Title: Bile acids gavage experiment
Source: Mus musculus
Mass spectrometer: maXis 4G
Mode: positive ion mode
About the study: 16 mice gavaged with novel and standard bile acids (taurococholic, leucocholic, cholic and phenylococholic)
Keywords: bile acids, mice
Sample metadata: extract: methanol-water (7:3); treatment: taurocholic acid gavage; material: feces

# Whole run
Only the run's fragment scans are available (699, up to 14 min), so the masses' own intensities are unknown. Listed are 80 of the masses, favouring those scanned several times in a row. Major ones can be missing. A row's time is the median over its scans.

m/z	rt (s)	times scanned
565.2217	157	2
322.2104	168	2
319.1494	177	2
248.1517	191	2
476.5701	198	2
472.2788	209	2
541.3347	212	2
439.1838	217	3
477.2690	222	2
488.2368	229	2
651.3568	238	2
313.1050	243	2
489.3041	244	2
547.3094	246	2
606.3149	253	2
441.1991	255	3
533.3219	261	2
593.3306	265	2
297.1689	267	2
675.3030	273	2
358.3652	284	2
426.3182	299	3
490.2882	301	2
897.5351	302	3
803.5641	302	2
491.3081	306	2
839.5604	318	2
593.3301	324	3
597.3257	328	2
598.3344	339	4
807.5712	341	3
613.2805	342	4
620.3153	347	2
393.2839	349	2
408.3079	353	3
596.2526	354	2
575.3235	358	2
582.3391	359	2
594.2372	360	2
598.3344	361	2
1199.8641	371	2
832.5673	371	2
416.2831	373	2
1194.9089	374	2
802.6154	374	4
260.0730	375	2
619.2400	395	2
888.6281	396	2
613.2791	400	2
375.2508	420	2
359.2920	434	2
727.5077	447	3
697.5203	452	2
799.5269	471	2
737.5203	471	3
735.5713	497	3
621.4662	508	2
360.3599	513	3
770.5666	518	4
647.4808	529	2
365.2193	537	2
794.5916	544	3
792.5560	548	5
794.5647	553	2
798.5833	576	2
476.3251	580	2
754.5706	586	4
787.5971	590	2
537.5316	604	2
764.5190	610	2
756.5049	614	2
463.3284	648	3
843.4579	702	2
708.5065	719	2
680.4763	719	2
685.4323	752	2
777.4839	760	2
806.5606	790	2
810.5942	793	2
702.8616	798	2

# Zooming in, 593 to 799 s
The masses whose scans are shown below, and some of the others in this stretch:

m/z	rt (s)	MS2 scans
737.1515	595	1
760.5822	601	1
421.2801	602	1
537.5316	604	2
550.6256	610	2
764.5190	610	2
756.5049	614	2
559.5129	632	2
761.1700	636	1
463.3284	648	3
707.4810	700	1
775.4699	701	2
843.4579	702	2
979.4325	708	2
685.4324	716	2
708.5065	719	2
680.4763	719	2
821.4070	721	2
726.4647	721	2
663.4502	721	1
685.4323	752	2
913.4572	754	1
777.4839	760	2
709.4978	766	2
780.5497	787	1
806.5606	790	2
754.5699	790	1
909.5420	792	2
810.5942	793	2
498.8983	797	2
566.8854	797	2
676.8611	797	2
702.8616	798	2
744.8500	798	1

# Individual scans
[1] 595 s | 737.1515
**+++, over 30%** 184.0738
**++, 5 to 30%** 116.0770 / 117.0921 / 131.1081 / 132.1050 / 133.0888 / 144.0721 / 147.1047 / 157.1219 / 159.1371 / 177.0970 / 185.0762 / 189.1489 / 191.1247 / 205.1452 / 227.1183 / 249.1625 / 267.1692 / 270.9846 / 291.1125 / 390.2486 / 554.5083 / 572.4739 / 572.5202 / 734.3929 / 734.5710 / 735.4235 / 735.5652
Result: Fragments with one fitting formula: 131.1081 C7H15O2+, 117.0921 C6H13O2+. No confident formula. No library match.

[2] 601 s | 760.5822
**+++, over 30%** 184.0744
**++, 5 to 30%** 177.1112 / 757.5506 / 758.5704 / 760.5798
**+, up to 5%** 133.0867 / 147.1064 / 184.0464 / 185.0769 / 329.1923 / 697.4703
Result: Fragments are those of a phosphatidylcholine. Mass fits PC 34:1, C42H82NO8P, as [M+H]+. Only the total of carbons and double bonds is known.
Peak assignments: m/z 184.0744 C5H15NO4P+; m/z 760.5798 precursor

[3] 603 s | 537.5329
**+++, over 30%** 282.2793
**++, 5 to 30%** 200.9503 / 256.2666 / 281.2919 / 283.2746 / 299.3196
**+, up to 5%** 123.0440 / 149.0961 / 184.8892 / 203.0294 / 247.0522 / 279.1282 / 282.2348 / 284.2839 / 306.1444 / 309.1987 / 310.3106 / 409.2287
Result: Best ion formula, uncertain: C34H69N2O2+. Confidence 0.79.
Structure candidates for C34H68N2O2 [M+H]+, most likely first: N-[2-(hexadecanoylamino)ethyl]hexadecanamide, CCCCCCCCCCCCCCCC(=O)NCCNC(=O)CCCCCCCCCCCCCCC: 39%; 2-hexyl-N-[2-(2-hexyldecanoylamino)ethyl]decanamide, CCCCCCCCC(CCCCCC)C(=O)NCCNC(=O)C(CCCCCC)CCCCCCCC: 6%; not listed: 55%
Peak assignments: m/z 123.0440 C7H7O2+; m/z 149.0961 C10H13O+; m/z 282.2793 C18H36NO+; m/z 283.2746 C17H35N2O+

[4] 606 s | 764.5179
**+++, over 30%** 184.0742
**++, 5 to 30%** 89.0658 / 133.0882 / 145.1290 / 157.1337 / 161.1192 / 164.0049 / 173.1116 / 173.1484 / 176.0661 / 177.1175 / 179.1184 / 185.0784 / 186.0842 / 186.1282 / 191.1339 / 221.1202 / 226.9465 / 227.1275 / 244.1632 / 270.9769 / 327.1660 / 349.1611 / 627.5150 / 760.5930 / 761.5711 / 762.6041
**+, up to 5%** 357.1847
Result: Composition C43H75NO8P+; not identified further. Confidence 0.95. Likely class: Glycerophospholipids.
Peak assignments: m/z 184.0742 C5H15NO4P+; m/z 186.1282 C13H16N+; m/z 227.1275 C12H19O4+; m/z 349.1611 C26H21O+

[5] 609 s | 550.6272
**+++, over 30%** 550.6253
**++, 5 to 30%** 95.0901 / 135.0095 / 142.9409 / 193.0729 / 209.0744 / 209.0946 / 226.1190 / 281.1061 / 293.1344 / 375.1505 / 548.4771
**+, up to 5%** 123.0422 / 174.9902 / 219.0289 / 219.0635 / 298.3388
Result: Best ion formula, uncertain: C38H80N+. A better scan would help confirm this.

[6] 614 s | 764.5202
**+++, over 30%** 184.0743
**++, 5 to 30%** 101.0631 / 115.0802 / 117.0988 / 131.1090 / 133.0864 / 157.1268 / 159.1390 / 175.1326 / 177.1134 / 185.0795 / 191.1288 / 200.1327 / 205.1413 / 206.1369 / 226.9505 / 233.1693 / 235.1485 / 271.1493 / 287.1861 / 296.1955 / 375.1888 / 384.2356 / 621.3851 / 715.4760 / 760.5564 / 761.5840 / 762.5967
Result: Best ion formula, uncertain: C43H75NO8P+. Confidence 0.80. Likely class: Glycerophospholipids.
Peak assignments: m/z 159.1390 C9H19O2+; m/z 175.1326 C9H19O3+; m/z 184.0743 C5H15NO4P+; m/z 191.1288 C9H19O4+; m/z 235.1485 C18H19+; m/z 271.1493 C21H19+; m/z 287.1861 C15H27O5+; m/z 384.2356 C27H30NO+; m/z 715.4760 C42H68O7P+

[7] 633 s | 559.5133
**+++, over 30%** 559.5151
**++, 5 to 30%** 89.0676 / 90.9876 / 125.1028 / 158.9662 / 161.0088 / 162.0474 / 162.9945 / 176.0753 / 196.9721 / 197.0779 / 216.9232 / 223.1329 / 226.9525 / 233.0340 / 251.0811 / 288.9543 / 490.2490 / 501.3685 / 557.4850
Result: Best ion formula, uncertain: C34H68N2NaO2+. Another ion of the same compound would help confirm this.

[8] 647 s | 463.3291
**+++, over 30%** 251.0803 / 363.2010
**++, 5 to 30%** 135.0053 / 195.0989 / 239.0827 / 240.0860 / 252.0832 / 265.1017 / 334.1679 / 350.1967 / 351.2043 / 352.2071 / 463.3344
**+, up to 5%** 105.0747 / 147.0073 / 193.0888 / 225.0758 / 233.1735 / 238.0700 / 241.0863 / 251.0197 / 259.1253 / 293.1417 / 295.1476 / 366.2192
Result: Composition C30H43N2O2+; not identified further. A better scan would help confirm this.

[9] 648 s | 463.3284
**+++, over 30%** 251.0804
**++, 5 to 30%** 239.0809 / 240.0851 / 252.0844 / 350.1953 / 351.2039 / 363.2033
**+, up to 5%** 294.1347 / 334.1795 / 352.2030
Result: [M+H]+ of C30H42N2O2; a weak lead is 1,4-bis(octylamino)anthracene-9,10-dione, CCCCCCCCNc1ccc(NCCCCCCCC)c2c1C(=O)c1ccccc1C2=O or something close to it. Confidence 0.52.
Structure candidates for C30H42N2O2 [M+H]+, most likely first: 1,4-bis(octylamino)anthracene-9,10-dione, CCCCCCCCNc1ccc(NCCCCCCCC)c2c1C(=O)c1ccccc1C2=O: 26%; 1,4-bis(2-ethylhexylamino)anthracene-9,10-dione, CCCCC(CC)CNc1ccc(NCC(CC)CCCC)c2c1C(=O)c1ccccc1C2=O: 26%; not listed: 48%
Peak assignments: m/z 239.0809 C14H11N2O2+; m/z 251.0804 C15H11N2O2+

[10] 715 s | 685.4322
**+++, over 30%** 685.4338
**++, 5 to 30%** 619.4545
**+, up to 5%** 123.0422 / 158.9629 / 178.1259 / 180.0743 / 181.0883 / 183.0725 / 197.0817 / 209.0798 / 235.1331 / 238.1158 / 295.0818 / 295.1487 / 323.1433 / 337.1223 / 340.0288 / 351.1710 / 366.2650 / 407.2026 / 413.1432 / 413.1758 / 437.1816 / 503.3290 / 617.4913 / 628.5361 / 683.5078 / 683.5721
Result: Best ion formula, uncertain: C42H63NaO4P+. Another ion of the same compound would help confirm this.

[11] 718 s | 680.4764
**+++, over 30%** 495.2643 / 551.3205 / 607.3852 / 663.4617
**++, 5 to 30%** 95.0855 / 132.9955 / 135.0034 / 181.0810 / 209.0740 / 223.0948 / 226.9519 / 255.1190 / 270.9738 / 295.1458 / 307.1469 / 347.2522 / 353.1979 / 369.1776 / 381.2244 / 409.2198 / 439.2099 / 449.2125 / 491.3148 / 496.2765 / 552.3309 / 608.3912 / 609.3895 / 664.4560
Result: Best ion formula, uncertain: C42H67NO4P+. A better scan would help confirm this.

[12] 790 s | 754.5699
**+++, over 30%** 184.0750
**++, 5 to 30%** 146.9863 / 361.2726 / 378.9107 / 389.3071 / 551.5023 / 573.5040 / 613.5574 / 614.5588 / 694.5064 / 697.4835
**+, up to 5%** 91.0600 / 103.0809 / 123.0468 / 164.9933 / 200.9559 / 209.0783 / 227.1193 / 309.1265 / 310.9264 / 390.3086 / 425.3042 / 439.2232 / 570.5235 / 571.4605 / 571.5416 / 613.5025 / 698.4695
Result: Best ion formula, uncertain: C43H81NO7P+. Confidence 0.74.
Peak assignments: m/z 361.2726 C23H37O3+; m/z 389.3071 C25H41O3+; m/z 551.5023 C35H67O4+; m/z 570.5235 C38H68NO2+; m/z 613.5574 C41H73O3+

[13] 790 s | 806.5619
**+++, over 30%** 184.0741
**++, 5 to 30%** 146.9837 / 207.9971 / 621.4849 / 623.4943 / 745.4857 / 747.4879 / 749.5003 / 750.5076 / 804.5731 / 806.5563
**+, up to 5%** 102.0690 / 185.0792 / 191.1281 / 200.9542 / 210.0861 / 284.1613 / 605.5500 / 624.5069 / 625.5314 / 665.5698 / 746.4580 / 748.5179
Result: Ion C46H81NO8P+, likely [M+H]+ of C46H80NO8P; structure open. Confidence 0.83.
Peak assignments: m/z 146.9837 C4H4O4P+; m/z 184.0741 C5H15NO4P+; m/z 605.5500 C39H73O4+; m/z 750.5076 C42H73NO8P+ (C4H8 lost)

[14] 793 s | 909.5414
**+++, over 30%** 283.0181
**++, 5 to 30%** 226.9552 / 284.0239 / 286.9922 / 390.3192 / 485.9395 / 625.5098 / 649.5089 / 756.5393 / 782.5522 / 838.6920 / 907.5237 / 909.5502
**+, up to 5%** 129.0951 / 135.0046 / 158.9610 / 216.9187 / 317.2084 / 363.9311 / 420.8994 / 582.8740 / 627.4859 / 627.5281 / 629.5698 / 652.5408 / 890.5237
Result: Ion C47H83NaO13P+, likely [M+Na]+ of C47H83O13P; structure open. Confidence 0.74.
Peak assignments: m/z 135.0046 C5H4NaO3+; m/z 226.9552 C2H5NaO9P+; m/z 286.9922 C8H9NaO8P+; m/z 317.2084 C18H30NaO3+; m/z 909.5502 precursor

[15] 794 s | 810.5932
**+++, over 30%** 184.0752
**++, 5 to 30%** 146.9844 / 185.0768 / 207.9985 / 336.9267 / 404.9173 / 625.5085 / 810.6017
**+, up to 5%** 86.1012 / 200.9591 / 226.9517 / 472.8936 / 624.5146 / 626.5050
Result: Lipid PC 38:4 (C46H84NO8P, [M+H]+); chains and positions are not fixed. Confidence 0.91.
Peak assignments: m/z 146.9844 C4H4O4P+; m/z 184.0752 C12H10NO+; m/z 810.6017 precursor

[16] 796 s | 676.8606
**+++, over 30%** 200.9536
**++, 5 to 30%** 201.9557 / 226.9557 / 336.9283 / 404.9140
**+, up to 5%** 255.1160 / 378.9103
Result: Reads as inorganic or metal-containing ion. Confidence 0.80.

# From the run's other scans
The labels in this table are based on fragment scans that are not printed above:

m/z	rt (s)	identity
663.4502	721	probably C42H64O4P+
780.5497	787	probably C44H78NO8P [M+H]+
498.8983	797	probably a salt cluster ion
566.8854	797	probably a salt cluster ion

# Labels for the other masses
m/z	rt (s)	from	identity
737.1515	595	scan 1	unknown
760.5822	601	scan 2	PC 34:1, C42H82NO8P [M+H]+
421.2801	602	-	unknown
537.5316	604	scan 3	tentatively C34H69N2O2+
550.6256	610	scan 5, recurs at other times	tentatively C38H80N+ (perhaps background, or a peak's tail)
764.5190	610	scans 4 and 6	C43H75NO8P+
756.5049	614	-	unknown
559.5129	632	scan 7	tentatively C34H68N2NaO2+
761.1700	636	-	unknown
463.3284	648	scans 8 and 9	tentatively 1,4-bis(octylamino)anthracene-9,10-dione or an isomer, C30H42N2O2 [M+H]+, usually a lab contaminant
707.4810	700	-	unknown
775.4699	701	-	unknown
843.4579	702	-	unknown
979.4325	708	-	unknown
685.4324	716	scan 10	tentatively C42H63NaO4P+
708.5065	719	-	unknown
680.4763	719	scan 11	tentatively C42H67NO4P+
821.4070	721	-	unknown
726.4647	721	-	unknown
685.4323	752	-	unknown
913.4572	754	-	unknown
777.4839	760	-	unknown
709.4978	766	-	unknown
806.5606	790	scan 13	probably C46H80NO8P [M+H]+
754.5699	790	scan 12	tentatively C43H81NO7P+
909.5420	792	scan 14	probably C47H83O13P [M+Na]+
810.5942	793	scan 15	PC 38:4, C46H84NO8P [M+H]+
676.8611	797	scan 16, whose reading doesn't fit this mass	unknown
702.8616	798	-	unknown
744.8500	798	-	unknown